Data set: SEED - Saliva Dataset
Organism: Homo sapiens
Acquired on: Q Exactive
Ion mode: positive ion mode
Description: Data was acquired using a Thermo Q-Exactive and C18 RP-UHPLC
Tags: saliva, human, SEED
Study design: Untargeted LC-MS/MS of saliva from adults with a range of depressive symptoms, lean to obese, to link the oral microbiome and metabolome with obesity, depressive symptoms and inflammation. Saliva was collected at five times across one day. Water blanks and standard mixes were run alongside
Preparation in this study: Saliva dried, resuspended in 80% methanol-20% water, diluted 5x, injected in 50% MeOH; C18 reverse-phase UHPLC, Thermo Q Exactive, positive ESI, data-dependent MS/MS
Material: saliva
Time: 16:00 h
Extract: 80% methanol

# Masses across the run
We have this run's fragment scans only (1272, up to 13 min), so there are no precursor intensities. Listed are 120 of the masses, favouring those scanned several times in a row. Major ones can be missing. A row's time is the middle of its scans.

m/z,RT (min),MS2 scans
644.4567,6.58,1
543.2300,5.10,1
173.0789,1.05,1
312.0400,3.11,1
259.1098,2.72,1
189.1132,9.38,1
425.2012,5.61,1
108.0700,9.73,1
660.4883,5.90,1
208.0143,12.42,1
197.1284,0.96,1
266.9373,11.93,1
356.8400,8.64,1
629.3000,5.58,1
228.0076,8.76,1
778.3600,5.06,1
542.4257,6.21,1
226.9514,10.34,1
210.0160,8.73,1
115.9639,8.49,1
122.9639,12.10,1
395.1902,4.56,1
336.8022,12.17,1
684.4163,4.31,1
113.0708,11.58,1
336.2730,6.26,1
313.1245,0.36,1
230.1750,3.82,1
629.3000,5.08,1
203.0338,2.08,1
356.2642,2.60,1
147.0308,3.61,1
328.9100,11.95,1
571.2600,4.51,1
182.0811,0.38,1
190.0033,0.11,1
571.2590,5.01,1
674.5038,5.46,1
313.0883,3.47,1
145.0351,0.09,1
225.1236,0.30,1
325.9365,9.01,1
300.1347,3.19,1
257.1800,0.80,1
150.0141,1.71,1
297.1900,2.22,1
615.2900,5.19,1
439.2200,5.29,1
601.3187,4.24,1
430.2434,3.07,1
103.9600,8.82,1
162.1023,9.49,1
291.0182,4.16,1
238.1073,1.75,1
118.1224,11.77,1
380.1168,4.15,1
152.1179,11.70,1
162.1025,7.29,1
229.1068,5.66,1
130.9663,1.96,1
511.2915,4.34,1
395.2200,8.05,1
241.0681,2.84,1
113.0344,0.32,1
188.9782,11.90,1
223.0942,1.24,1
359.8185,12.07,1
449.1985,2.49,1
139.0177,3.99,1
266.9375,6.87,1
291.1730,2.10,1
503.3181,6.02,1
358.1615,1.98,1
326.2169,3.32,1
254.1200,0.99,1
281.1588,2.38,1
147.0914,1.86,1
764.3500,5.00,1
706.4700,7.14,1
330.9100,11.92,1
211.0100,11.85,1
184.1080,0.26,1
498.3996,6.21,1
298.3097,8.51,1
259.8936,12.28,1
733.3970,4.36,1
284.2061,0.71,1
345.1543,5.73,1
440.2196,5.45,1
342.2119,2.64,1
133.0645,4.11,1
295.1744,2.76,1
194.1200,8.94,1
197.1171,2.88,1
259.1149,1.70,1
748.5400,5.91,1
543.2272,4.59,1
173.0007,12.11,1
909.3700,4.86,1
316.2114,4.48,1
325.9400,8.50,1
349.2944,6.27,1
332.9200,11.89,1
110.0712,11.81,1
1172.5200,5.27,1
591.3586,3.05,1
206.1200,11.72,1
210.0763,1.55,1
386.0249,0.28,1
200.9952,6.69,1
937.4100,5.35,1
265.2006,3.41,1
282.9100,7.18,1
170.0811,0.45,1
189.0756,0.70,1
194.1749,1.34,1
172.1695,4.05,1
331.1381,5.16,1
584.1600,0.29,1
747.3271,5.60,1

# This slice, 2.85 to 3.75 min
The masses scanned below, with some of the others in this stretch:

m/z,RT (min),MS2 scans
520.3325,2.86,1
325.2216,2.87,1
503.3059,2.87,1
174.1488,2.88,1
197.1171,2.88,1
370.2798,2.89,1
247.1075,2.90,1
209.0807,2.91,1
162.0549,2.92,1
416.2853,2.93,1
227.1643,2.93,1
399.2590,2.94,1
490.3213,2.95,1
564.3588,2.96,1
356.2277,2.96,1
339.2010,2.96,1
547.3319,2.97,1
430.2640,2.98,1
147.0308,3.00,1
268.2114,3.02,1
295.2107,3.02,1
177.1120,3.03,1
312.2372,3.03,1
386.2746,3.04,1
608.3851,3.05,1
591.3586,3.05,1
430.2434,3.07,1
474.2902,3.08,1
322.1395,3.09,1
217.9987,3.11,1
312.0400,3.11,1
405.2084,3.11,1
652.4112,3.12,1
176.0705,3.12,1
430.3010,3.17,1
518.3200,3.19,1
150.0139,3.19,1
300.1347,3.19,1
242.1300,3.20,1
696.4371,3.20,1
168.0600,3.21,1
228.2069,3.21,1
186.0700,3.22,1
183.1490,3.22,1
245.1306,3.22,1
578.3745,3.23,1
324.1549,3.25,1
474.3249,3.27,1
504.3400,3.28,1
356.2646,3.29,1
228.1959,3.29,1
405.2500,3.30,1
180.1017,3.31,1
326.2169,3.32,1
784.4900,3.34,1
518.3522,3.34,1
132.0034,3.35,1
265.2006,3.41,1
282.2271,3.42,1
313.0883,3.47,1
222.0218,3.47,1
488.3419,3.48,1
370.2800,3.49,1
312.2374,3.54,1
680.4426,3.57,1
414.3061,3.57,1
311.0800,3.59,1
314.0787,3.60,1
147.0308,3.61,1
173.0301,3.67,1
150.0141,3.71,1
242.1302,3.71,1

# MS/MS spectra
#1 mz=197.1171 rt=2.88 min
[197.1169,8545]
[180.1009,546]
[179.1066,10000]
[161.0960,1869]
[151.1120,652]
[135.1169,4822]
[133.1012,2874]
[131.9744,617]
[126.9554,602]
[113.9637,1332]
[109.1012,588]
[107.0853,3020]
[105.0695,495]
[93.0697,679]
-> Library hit: Loliolide; C11H16O3; [M+H]+; CC1(C)CC(O)CC2(C)OC(=O)C=C12.
Peaks:
- 93.0697 C7H9+
- 105.0695 C8H9+ loss of C3H8O3
- 107.0853 C8H11+ loss of C3H6O3
- 109.1012 C8H13+ loss of C3H4O3
- 133.1012 C10H13+ loss of CH2O2 + H2O
- 135.1169 C10H15+ loss of CH2O3
- 151.1120 C10H15O+ loss of CH2O2
- 161.0960 C11H13O+ loss of 2 H2O
- 179.1066 C11H15O2+ loss of H2O
- 197.1169 C11H17O3+ precursor

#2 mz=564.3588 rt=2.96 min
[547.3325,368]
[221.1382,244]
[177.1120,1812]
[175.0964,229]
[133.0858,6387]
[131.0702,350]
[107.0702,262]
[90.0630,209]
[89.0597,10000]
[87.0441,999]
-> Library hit: dodecaethylene glycol; C24H50O13; [M+NH4]+; OCCOCCOCCOCCOCCOCCOCCOCCOCCOCCOCCOCCO.
Peaks:
- 87.0441 C4H7O2+
- 89.0597 C4H9O2+
- 131.0702 C6H11O3+
- 133.0858 C6H13O3+
- 175.0964 C8H15O4+
- 177.1120 C8H17O4+
- 221.1382 C10H21O5+
- 547.3325 C24H51O13+ loss of NH3

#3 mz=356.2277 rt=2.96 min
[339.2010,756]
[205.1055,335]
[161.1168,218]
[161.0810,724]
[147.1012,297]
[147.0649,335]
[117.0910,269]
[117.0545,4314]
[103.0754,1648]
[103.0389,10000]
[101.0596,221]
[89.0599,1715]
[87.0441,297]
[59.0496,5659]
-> Tentatively CCOC(=O)COCCOCCOCCOCCOCCOC or a related isomer (C15H30O8, [M+NH4]+). Likely class: Carboxylic acids and derivatives.
Ranked candidates for C15H30O8 [M+NH4]+:
- CCOCCOCCOCCOCCOCCOCC(=O)OC (0.06)
- CCOC(=O)COCCOCCOCCOCCOCCOC (0.06)
- none of these (0.88)
Peaks:
- 59.0496 C3H7O+
- 89.0599 C4H9O2+
- 103.0389 C4H7O3+
- 103.0754 C5H11O2+
- 117.0545 C5H9O3+
- 161.0810 C7H13O4+
- 339.2010 C15H31O8+ loss of NH3

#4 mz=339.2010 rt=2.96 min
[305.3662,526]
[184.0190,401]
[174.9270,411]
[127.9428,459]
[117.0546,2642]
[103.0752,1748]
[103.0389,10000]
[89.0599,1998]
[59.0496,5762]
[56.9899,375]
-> Appears at about the same time as scan 3, and the two masses fit one molecule, C15H30O8, as [M+NH4]+ there and [M+H]+ here. So this ion is probably C15H31O8+.
Peaks:
- 59.0496 C3H7O+
- 89.0599 C4H9O2+
- 103.0389 C4H7O3+
- 103.0752 C5H11O2+
- 117.0546 C5H9O3+

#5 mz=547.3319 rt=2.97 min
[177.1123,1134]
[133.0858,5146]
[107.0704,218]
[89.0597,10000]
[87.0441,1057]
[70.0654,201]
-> Appears at about the same time as scan 2, and the two masses fit one molecule, C24H50O13, as [M+NH4]+ there and [M+H]+ here. [M+H]+ of C24H50O13, probably dodecaethylene glycol, OCCOCCOCCOCCOCCOCCOCCOCCOCCOCCOCCOCCO.
Ranked candidates for C24H50O13 [M+H]+:
- dodecaethylene glycol, OCCOCCOCCOCCOCCOCCOCCOCCOCCOCCOCCOCCO (0.84)
- none of these (0.16)
Peaks:
- 87.0441 C4H7O2+
- 89.0597 C4H9O2+
- 133.0858 C6H13O3+
- 177.1123 C8H17O4+

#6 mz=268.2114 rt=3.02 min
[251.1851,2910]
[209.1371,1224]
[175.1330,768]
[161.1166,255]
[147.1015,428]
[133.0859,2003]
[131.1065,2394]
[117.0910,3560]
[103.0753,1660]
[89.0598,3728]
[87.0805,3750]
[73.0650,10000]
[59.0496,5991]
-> Likely formula C12H26O5 ([M+NH4]+, ion C12H30NO5+). Likely class: Organooxygen compounds.
Peaks:
- 59.0496 C3H7O+
- 73.0650 C4H9O+
- 87.0805 C5H11O+
- 89.0598 C4H9O2+
- 103.0753 C5H11O2+
- 117.0910 C6H13O2+
- 131.1065 C7H15O2+
- 133.0859 C6H13O3+
- 147.1015 C7H15O3+
- 175.1330 C9H19O3+
- 251.1851 C12H27O5+ loss of NH3

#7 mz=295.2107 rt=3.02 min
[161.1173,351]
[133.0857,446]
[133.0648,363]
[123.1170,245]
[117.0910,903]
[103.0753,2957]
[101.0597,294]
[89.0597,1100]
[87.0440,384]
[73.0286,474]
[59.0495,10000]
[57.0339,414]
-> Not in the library, but it fragments like PPG (5) (CC(O)COC(C)COC(C)COC(C)COC(C)CO) offset by -14.0157 = -CH2. 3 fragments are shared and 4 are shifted. Ion C14H31O6+, neutral C14H30O6. Probably one CH2 fewer (demethylated form or lower homolog); the site is not known. The formula is firmer than the structure.
Peaks:
- 57.0339 C3H5O+
- 59.0495 C3H7O+
- 101.0597 C5H9O2+
- 103.0753 C5H11O2+
- 117.0910 C6H13O2+
- 123.1170 C9H15+
- 161.1173 C8H17O3+

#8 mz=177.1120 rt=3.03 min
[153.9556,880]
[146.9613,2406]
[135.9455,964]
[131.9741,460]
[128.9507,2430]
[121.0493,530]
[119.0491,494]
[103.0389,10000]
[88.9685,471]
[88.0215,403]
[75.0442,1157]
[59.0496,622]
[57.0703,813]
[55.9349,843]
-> Likely formula C8H16O4 ([M+H]+, ion C8H17O4+).
Ranked candidates for C8H16O4 [M+H]+:
- (2-butoxyethoxy)acetic acid, CCCCOCCOCC(=O)O (0.11)
- butyl 2-(2-hydroxyethoxy)acetate, CCCCOC(=O)COCCO (0.10)
- none of these (0.79)
Peaks:
- 57.0703 C4H9+
- 59.0496 C3H7O+
- 75.0442 C3H7O2+
- 103.0389 C4H7O3+ loss of C4H10O
- 121.0493 C4H9O4+ loss of C4H8

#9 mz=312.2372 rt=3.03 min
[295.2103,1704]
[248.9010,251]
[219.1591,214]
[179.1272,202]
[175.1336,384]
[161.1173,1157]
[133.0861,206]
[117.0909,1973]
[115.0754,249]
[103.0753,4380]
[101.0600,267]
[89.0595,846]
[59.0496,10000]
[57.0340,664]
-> Likely formula C14H30O6 ([M+NH4]+, ion C14H34NO6+). Likely class: Organooxygen compounds.
Ranked candidates for C14H30O6 [M+NH4]+:
- COCCOCCCOCCCOCCOCCOC (in silico) (0.20)
- none of these (0.80)
Peaks:
- 57.0340 C3H5O+
- 59.0496 C3H7O+
- 89.0595 C4H9O2+
- 103.0753 C5H11O2+
- 117.0909 C6H13O2+
- 161.1173 C8H17O3+
- 295.2103 C14H31O6+ loss of NH3

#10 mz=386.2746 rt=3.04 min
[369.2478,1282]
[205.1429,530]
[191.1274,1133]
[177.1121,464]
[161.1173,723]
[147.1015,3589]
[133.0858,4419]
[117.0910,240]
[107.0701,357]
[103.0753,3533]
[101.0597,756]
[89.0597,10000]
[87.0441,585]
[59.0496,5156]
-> Likely formula C17H36O8 ([M+NH4]+, ion C17H40NO8+).
Peaks:
- 59.0496 C3H7O+
- 87.0441 C4H7O2+
- 89.0597 C4H9O2+
- 101.0597 C5H9O2+
- 103.0753 C5H11O2+
- 133.0858 C6H13O3+
- 147.1015 C7H15O3+
- 161.1173 C8H17O3+
- 177.1121 C8H17O4+
- 191.1274 C9H19O4+
- 205.1429 C10H21O4+
- 369.2478 C17H37O8+ loss of NH3

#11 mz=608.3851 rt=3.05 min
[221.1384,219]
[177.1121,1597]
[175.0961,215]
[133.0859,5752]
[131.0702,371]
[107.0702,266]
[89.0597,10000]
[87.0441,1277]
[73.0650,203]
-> Tentative: HO-PEG13-OH (C26H54O14, [M+NH4]+), OCCOCCOCCOCCOCCOCCOCCOCCOCCOCCOCCOCCOCCO, or a close isomer.
Peaks:
- 73.0650 C4H9O+
- 87.0441 C4H7O2+
- 89.0597 C4H9O2+
- 133.0859 C6H13O3+
- 177.1121 C8H17O4+
- 221.1384 C10H21O5+

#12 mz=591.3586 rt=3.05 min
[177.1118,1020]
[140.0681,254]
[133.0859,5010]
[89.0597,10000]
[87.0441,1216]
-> Comes out with scan 11, and together they fit one molecule, C26H54O14, as [M+NH4]+ there and [M+H]+ here. C26H54O14, [M+H]+: HO-PEG13-OH or an isomer (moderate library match). OCCOCCOCCOCCOCCOCCOCCOCCOCCOCCOCCOCCOCCO.
Peaks:
- 87.0441 C4H7O2+
- 89.0597 C4H9O2+
- 133.0859 C6H13O3+
- 177.1118 C8H17O4+

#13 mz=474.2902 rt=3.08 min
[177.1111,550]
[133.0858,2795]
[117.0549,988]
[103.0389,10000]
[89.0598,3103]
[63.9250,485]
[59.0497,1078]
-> Likely formula C20H40O11 ([M+NH4]+, ion C20H44NO11+).
Ranked candidates for C20H40O11 [M+NH4]+:
- COCCOCCOCCOCCOCCOCCOCCOCCOCC(=O)OC (0.16)
- CCOC(=O)COCCOCCOCCOCCOCCOCCOCCOCCO (in silico) (0.06)
- COC(=O)CCOCCOCCOCCOCCOCCOCCOCCOCCO (0.03)
- none of these (0.75)
Peaks:
- 59.0497 C3H7O+
- 89.0598 C4H9O2+
- 103.0389 C4H7O3+
- 117.0549 C5H9O3+
- 133.0858 C6H13O3+

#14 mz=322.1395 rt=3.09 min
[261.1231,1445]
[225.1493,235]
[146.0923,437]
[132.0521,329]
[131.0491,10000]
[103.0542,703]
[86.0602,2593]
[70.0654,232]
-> Tentative composition C15H20N3O5+.
Peaks:
- 86.0602 C4H8NO+
- 103.0542 C8H7+
- 131.0491 C9H7O+
- 146.0923 C5H12N3O2+
- 261.1231 C14H17N2O3+ loss of CH3NO2

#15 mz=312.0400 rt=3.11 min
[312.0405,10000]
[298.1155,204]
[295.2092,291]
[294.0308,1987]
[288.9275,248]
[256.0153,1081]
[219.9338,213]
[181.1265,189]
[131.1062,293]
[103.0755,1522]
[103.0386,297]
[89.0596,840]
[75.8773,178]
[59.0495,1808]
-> Mass differences fit H2O to 294.0308. Fragments with one fitting formula: 103.0755 C5H11O2+, 103.0386 C4H7O3+, 89.0596 C4H9O2+, 59.0495 C3H7O+. No confident formula. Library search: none.

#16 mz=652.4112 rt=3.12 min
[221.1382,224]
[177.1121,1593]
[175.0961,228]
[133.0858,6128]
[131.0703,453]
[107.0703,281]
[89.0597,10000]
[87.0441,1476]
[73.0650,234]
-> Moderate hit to HO-PEG14-OH, OCCOCCOCCOCCOCCOCCOCCOCCOCCOCCOCCOCCOCCOCCO; C28H58O15 as [M+NH4]+. The formula is firmer than the structure.
Peaks:
- 73.0650 C4H9O+
- 87.0441 C4H7O2+
- 89.0597 C4H9O2+
- 131.0703 C6H11O3+
- 133.0858 C6H13O3+
- 175.0961 C8H15O4+
- 177.1121 C8H17O4+
- 221.1382 C10H21O5+

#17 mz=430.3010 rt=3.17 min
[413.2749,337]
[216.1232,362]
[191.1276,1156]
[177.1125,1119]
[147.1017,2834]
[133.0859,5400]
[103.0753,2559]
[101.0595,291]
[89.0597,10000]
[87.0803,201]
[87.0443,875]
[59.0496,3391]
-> Likely formula C19H40O9 ([M+NH4]+, ion C19H44NO9+).
Peaks:
- 59.0496 C3H7O+
- 87.0443 C4H7O2+
- 89.0597 C4H9O2+
- 103.0753 C5H11O2+
- 133.0859 C6H13O3+
- 147.1017 C7H15O3+
- 177.1125 C8H17O4+
- 191.1276 C9H19O4+

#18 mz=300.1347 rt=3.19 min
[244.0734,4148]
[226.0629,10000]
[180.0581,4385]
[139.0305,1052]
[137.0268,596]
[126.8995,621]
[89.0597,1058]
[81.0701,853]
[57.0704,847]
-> Mass differences fit C4H8 to 244.0734. Fragments with one fitting formula: 89.0597 C4H9O2+, 81.0701 C6H9+, 57.0704 C4H9+. Candidate ion formulas, none certain: C14H23NO4P+ 0.16. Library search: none.

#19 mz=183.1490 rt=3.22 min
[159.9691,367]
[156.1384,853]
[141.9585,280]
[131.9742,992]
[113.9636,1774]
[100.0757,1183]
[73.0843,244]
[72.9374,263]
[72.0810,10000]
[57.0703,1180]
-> Composition C10H19N2O+; not identified further.
Peaks:
- 57.0703 C4H9+
- 72.0810 C4H10N+
- 100.0757 C5H10NO+ loss of C5H9N
- 156.1384 C9H18NO+ loss of HCN

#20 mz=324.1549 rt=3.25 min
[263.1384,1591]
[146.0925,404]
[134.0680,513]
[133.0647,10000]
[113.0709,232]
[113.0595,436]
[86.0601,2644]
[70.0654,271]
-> Tentative composition C15H22N3O5+. This ion alone may not settle the call.
Peaks:
- 86.0601 C4H8NO+
- 113.0595 C6H9O2+
- 133.0647 C9H9O+
- 146.0925 C5H12N3O2+
- 263.1384 C14H19N2O3+ loss of CH3NO2

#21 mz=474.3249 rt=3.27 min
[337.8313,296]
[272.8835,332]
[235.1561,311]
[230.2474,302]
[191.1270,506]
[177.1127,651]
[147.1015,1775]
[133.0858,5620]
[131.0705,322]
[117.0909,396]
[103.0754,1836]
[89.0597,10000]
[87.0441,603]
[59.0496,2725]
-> Likely formula C21H44O10 ([M+NH4]+, ion C21H48NO10+).
Ranked candidates for C21H44O10 [M+NH4]+:
- CCOCCOCCOCCOCCOCCOCCOCCOCCOCCOC (0.12)
- none of these (0.88)
Peaks:
- 59.0496 C3H7O+
- 87.0441 C4H7O2+
- 89.0597 C4H9O2+
- 103.0754 C5H11O2+
- 133.0858 C6H13O3+
- 147.1015 C7H15O3+
- 177.1127 C8H17O4+
- 191.1270 C9H19O4+

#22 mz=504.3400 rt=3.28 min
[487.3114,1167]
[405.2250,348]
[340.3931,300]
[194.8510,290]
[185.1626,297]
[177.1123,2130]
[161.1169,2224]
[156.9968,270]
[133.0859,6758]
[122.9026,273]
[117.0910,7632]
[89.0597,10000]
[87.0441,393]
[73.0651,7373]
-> Tentatively CCOCCOCCOCCOCCOCCOCCOCCOCCOCCOCCO (C22H46O11, [M+NH4]+).
Ranked candidates for C22H46O11 [M+NH4]+:
- CCOCCOCCOCCOCCOCCOCCOCCOCCOCCOCCO (0.62)
- none of these (0.38)
Peaks:
- 73.0651 C4H9O+
- 89.0597 C4H9O2+
- 117.0910 C6H13O2+
- 133.0859 C6H13O3+
- 161.1169 C8H17O3+
- 177.1123 C8H17O4+
- 487.3114 C22H47O11+ loss of NH3

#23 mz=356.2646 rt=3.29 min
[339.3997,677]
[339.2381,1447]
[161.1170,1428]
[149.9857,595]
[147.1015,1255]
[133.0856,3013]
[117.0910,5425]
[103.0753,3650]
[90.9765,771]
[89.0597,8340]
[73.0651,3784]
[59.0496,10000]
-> Likely formula C16H34O7 ([M+NH4]+, ion C16H38NO7+). Likely class: Organooxygen compounds.
Peaks:
- 59.0496 C3H7O+
- 73.0651 C4H9O+
- 89.0597 C4H9O2+
- 103.0753 C5H11O2+
- 117.0910 C6H13O2+
- 133.0856 C6H13O3+
- 147.1015 C7H15O3+
- 161.1170 C8H17O3+
- 339.2381 C16H35O7+ loss of NH3

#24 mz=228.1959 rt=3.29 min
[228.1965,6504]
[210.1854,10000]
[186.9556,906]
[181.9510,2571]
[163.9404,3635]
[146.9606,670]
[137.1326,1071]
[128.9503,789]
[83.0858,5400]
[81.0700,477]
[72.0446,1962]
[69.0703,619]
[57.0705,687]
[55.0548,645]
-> Composition C13H26NO2+; not identified further.
Peaks:
- 55.0548 C4H7+
- 57.0705 C4H9+
- 69.0703 C5H9+
- 72.0446 C3H6NO+
- 81.0700 C6H9+
- 83.0858 C6H11+
- 137.1326 C10H17+ loss of C3H9NO2
- 210.1854 C13H24NO+ loss of H2O
- 228.1965 C13H26NO2+ precursor

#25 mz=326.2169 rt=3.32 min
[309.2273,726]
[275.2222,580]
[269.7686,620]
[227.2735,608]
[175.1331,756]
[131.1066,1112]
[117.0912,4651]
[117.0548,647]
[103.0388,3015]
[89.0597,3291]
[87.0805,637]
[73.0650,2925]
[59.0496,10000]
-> Tentative composition C14H32NO7+. This spectrum alone may not be enough to confirm it.
Peaks:
- 59.0496 C3H7O+
- 73.0650 C4H9O+
- 87.0805 C5H11O+
- 89.0597 C4H9O2+
- 103.0388 C4H7O3+
- 117.0548 C5H9O3+
- 117.0912 C6H13O2+
- 131.1066 C7H15O2+
- 175.1331 C9H19O3+

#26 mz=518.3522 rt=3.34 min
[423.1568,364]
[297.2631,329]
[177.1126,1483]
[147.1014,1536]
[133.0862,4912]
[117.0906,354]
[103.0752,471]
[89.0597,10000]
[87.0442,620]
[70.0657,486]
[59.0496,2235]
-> Likely formula C23H48O11 ([M+NH4]+, ion C23H52NO11+).
Peaks:
- 59.0496 C3H7O+
- 87.0442 C4H7O2+
- 89.0597 C4H9O2+
- 103.0752 C5H11O2+
- 133.0862 C6H13O3+
- 147.1014 C7H15O3+
- 177.1126 C8H17O4+

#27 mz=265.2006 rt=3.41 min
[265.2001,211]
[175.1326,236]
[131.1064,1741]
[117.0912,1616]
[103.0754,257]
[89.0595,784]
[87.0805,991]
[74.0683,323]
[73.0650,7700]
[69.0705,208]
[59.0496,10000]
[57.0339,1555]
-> Composition C13H29O5+; not identified further.
Peaks:
- 57.0339 C3H5O+
- 59.0496 C3H7O+
- 73.0650 C4H9O+
- 87.0805 C5H11O+
- 89.0595 C4H9O2+
- 117.0912 C6H13O2+
- 131.1064 C7H15O2+
- 265.2001 C13H29O5+ precursor

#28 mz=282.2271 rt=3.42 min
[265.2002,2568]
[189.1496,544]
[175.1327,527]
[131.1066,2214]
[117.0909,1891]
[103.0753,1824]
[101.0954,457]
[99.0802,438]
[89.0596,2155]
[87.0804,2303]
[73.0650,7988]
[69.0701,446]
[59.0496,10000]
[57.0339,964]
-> Likely formula C13H28O5 ([M+NH4]+, ion C13H32NO5+). Likely class: Organooxygen compounds.
Ranked candidates for C13H28O5 [M+NH4]+:
- 3-[3-[3-(3-methoxypropoxy)propoxy]propoxy]propan-1-ol, COCCCOCCCOCCCOCCCO (0.13)
- CCOCCOCCCOCCCOCCOC (in silico) (0.05)
- COCCCOCCCOCCCOCCOC (in silico) (0.03)
- none of these (0.79)
Peaks:
- 57.0339 C3H5O+
- 59.0496 C3H7O+
- 69.0701 C5H9+
- 73.0650 C4H9O+
- 87.0804 C5H11O+
- 89.0596 C4H9O2+
- 99.0802 C6H11O+
- 101.0954 C6H13O+
- 103.0753 C5H11O2+
- 117.0909 C6H13O2+
- 131.1066 C7H15O2+
- 265.2002 C13H29O5+ loss of NH3

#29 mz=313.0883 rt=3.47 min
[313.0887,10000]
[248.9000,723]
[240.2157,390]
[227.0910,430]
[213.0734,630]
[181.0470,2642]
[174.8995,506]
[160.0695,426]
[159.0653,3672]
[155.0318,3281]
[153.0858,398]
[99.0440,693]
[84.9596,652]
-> Likely formula C12H18O8 ([M+Na]+, ion C12H18NaO8+).
Ranked candidates for C12H18O8 [M+Na]+:
- COC(=O)CCC(=O)OCCOC(=O)CCC(=O)OC (0.17)
- 2-(2-acetyloxypropanoyloxy)ethyl 2-acetyloxypropanoate, CC(=O)OC(C)C(=O)OCCOC(=O)C(C)OC(C)=O (0.11)
- 2,3-diacetyloxypropyl 2-acetyloxypropanoate, CC(=O)OCC(COC(=O)C(C)OC(C)=O)OC(C)=O (0.10)
- 2-(3-acetyloxypropanoyloxy)ethyl 3-acetyloxypropanoate, CC(=O)OCCC(=O)OCCOC(=O)CCOC(C)=O (0.09)
- none of these (0.53)
Peaks:
- 99.0440 C5H7O2+
- 155.0318 C5H8NaO4+
- 159.0653 C7H11O4+
- 181.0470 C7H10NaO4+
- 213.0734 C8H14NaO5+
- 227.0910 C11H15O5+ loss of CH3NaO3
- 313.0887 C12H18NaO8+ precursor

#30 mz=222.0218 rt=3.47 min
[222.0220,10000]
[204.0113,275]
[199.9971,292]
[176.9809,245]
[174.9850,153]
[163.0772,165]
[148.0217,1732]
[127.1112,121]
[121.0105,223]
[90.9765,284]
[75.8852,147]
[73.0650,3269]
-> Mass differences fit C2H2O3 to 148.0217. No confident formula. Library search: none.

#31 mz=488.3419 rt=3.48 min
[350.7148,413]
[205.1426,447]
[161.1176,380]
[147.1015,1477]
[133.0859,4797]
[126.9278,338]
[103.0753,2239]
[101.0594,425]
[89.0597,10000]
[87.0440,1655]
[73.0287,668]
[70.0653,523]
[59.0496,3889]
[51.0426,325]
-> Likely formula C22H46O10 ([M+NH4]+, ion C22H50NO10+).
Ranked candidates for C22H46O10 [M+NH4]+:
- CCCOCCOCCOCCOCCOCCOCCOCCOCCOCCOC (0.28)
- COCCOCCOCCOCCOCCOCCOCCOCCOCCOC(C)C (0.11)
- none of these (0.61)
Peaks:
- 59.0496 C3H7O+
- 73.0287 C3H5O2+
- 87.0440 C4H7O2+
- 89.0597 C4H9O2+
- 101.0594 C5H9O2+
- 103.0753 C5H11O2+
- 133.0859 C6H13O3+
- 147.1015 C7H15O3+
- 205.1426 C10H21O4+

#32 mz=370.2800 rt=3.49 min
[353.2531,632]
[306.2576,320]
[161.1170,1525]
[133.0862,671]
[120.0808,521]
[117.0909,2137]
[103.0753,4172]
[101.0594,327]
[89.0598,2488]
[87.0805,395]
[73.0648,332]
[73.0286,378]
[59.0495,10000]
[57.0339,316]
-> Likely formula C17H36O7 ([M+NH4]+, ion C17H40NO7+). Likely class: Organooxygen compounds.
Ranked candidates for C17H36O7 [M+NH4]+:
- CC(O)COC(C)COC(C)COC(C)COC(C)COCCO (in silico) (0.10)
- CC(CO)OCC(C)OCC(C)OCC(C)OCC(C)OCCO (in silico) (0.03)
- none of these (0.87)
Peaks:
- 59.0495 C3H7O+
- 89.0598 C4H9O2+
- 103.0753 C5H11O2+
- 117.0909 C6H13O2+
- 133.0862 C6H13O3+
- 161.1170 C8H17O3+
- 353.2531 C17H37O7+ loss of NH3

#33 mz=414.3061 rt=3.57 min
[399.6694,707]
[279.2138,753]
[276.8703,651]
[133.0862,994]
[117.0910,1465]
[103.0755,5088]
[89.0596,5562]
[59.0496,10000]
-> Likely formula C19H40O8 ([M+NH4]+, ion C19H44NO8+). Likely class: Organooxygen compounds.
Ranked candidates for C19H40O8 [M+NH4]+:
- CC(CO)OCC(C)OCC(C)OCC(C)OCC(C)OCCOCCO (in silico) (0.08)
- CC(O)COC(C)COC(C)COC(C)COC(C)COCCOCCO (in silico) (0.03)
- none of these (0.89)
Peaks:
- 59.0496 C3H7O+
- 89.0596 C4H9O2+
- 103.0755 C5H11O2+
- 117.0910 C6H13O2+
- 133.0862 C6H13O3+

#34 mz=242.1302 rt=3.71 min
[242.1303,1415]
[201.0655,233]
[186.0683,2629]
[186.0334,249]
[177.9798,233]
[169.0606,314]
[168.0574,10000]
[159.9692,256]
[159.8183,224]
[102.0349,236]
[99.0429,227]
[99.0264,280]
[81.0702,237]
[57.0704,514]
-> threo-Dihydrobupropion, CC(NC(C)(C)C)C(O)c1cccc(Cl)c1 or a close isomer (C13H20ClNO, [M+H]+).
Ranked candidates for C13H20ClNO [M+H]+:
- threo-Dihydrobupropion, CC(NC(C)(C)C)C(O)c1cccc(Cl)c1 (0.48)
- none of these (0.52)
Peaks:
- 57.0704 C4H9+
- 168.0574 C9H11ClN+ loss of C4H10O
- 186.0683 C9H13ClNO+ loss of C4H8
- 242.1303 C13H21ClNO+ precursor

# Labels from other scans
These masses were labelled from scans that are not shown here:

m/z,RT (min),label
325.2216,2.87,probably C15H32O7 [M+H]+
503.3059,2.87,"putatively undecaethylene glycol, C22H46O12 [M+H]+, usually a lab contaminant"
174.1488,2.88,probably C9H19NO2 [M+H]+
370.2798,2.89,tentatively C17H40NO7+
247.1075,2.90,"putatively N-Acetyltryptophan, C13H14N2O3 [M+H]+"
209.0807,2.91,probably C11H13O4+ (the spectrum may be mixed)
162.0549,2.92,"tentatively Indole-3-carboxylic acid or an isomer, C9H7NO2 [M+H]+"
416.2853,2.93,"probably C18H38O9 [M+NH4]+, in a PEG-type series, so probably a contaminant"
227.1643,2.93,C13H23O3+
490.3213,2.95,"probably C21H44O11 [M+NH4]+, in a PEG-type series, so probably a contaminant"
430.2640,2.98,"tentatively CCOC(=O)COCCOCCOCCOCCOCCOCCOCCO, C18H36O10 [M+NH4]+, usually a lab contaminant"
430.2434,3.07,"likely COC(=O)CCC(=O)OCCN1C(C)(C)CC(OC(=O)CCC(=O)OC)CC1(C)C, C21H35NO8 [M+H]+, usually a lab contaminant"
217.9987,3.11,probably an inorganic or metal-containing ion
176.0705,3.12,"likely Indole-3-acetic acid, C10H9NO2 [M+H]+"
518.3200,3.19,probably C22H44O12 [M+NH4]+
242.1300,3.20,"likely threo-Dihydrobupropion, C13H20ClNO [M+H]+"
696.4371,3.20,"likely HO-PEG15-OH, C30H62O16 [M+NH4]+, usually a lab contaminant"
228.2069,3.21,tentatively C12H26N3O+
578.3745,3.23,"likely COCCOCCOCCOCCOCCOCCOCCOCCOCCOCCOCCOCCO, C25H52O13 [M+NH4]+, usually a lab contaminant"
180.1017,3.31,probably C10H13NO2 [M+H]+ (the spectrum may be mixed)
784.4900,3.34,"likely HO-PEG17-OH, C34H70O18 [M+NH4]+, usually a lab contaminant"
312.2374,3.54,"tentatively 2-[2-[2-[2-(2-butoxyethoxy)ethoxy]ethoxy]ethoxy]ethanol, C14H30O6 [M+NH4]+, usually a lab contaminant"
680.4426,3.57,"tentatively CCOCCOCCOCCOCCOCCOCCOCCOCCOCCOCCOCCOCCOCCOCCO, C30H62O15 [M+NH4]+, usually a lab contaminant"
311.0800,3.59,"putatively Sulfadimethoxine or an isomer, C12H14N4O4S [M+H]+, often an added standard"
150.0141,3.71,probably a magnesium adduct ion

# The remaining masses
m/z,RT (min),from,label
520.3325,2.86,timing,"probably [M+NH4]+ of the molecule that gives 503.3059 (putatively undecaethylene glycol), usually a lab contaminant"
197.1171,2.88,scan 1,"putatively Loliolide, C11H16O3 [M+H]+"
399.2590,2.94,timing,"probably [M+H]+ of the molecule that gives 416.2853 (C18H38O9), in a PEG-type series, so probably a contaminant"
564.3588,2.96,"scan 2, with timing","probably [M+NH4]+ of the molecule that gives 547.3319 (likely dodecaethylene glycol), usually a lab contaminant"
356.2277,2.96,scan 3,"tentatively CCOC(=O)COCCOCCOCCOCCOCCOC or an isomer, C15H30O8 [M+NH4]+, usually a lab contaminant"
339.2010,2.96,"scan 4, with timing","probably [M+H]+ of the molecule that gives 356.2277 (tentatively CCOC(=O)COCCOCCOCCOCCOCCOC or an isomer), usually a lab contaminant"
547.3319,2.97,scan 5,"likely dodecaethylene glycol, C24H50O13 [M+H]+, usually a lab contaminant"
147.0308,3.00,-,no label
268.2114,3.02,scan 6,"probably C12H26O5 [M+NH4]+, in a PEG-type series, so probably a contaminant"
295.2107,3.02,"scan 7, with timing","probably [M+H]+ of the molecule that gives 312.2372 (C14H30O6), in a PEG-type series, so probably a contaminant"
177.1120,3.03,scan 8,probably C8H16O4 [M+H]+
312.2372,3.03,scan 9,"probably C14H30O6 [M+NH4]+, in a PEG-type series, so probably a contaminant"
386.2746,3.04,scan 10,probably C17H36O8 [M+NH4]+
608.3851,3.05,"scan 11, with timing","probably [M+NH4]+ of the molecule that gives 591.3586 (tentatively HO-PEG13-OH or an isomer), usually a lab contaminant"
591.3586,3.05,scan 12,"tentatively HO-PEG13-OH or an isomer, C26H54O14 [M+H]+, usually a lab contaminant"
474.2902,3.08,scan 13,probably C20H40O11 [M+NH4]+
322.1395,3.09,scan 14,tentatively C15H20N3O5+
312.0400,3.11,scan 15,no label
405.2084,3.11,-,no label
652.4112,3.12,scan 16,"tentatively HO-PEG14-OH or an isomer, C28H58O15 [M+NH4]+, usually a lab contaminant"
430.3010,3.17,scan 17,probably C19H40O9 [M+NH4]+
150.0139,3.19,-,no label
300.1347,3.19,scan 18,no label
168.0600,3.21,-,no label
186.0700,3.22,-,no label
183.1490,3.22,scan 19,C10H19N2O+
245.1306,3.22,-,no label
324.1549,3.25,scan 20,tentatively C15H22N3O5+
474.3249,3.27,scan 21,probably C21H44O10 [M+NH4]+
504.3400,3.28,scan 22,"tentatively CCOCCOCCOCCOCCOCCOCCOCCOCCOCCOCCO, C22H46O11 [M+NH4]+, usually a lab contaminant"
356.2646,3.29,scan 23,"probably C16H34O7 [M+NH4]+, in a PEG-type series, so probably a contaminant"
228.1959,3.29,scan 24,C13H26NO2+
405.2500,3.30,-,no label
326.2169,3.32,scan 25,tentatively C14H32NO7+
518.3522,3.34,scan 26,probably C23H48O11 [M+NH4]+
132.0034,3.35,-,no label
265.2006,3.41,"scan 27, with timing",probably [M+H]+ of the molecule that gives 282.2271 (C13H28O5)
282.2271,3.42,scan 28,probably C13H28O5 [M+NH4]+
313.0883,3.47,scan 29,probably C12H18O8 [M+Na]+
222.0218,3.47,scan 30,no label
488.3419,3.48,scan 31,probably C22H46O10 [M+NH4]+
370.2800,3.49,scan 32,probably C17H36O7 [M+NH4]+
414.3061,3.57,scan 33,probably C19H40O8 [M+NH4]+
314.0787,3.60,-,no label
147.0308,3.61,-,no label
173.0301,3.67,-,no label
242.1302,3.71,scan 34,"threo-Dihydrobupropion or an isomer, C13H20ClNO [M+H]+"

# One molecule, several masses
- At 2.87 min, 2 masses probably come from one molecule, putatively undecaethylene glycol (C22H46O12), usually a lab contaminant: 503.3059 [M+H]+ and 520.3325 [M+NH4]+.
- At 2.93 min, 2 masses probably come from one molecule, C18H38O9, in a PEG-type series, so probably a contaminant: 416.2853 [M+NH4]+ and 399.2590 [M+H]+.
- At 2.96 min, 2 masses probably come from one molecule, tentatively CCOC(=O)COCCOCCOCCOCCOCCOC or an isomer (C15H30O8), usually a lab contaminant: 356.2277 [M+NH4]+ and 339.2010 [M+H]+.
- At 2.97 min, 2 masses probably come from one molecule, likely dodecaethylene glycol (C24H50O13), usually a lab contaminant: 547.3319 [M+H]+ and 564.3588 [M+NH4]+.
- At 3.03 min, 2 masses probably come from one molecule, C14H30O6, in a PEG-type series, so probably a contaminant: 312.2372 [M+NH4]+ and 295.2107 [M+H]+.
- At 3.05 min, 2 masses probably come from one molecule, tentatively HO-PEG13-OH or an isomer (C26H54O14), usually a lab contaminant: 591.3586 [M+H]+ and 608.3851 [M+NH4]+.
- At 3.42 min, 2 masses probably come from one molecule, C13H28O5: 282.2271 [M+NH4]+ and 265.2006 [M+H]+.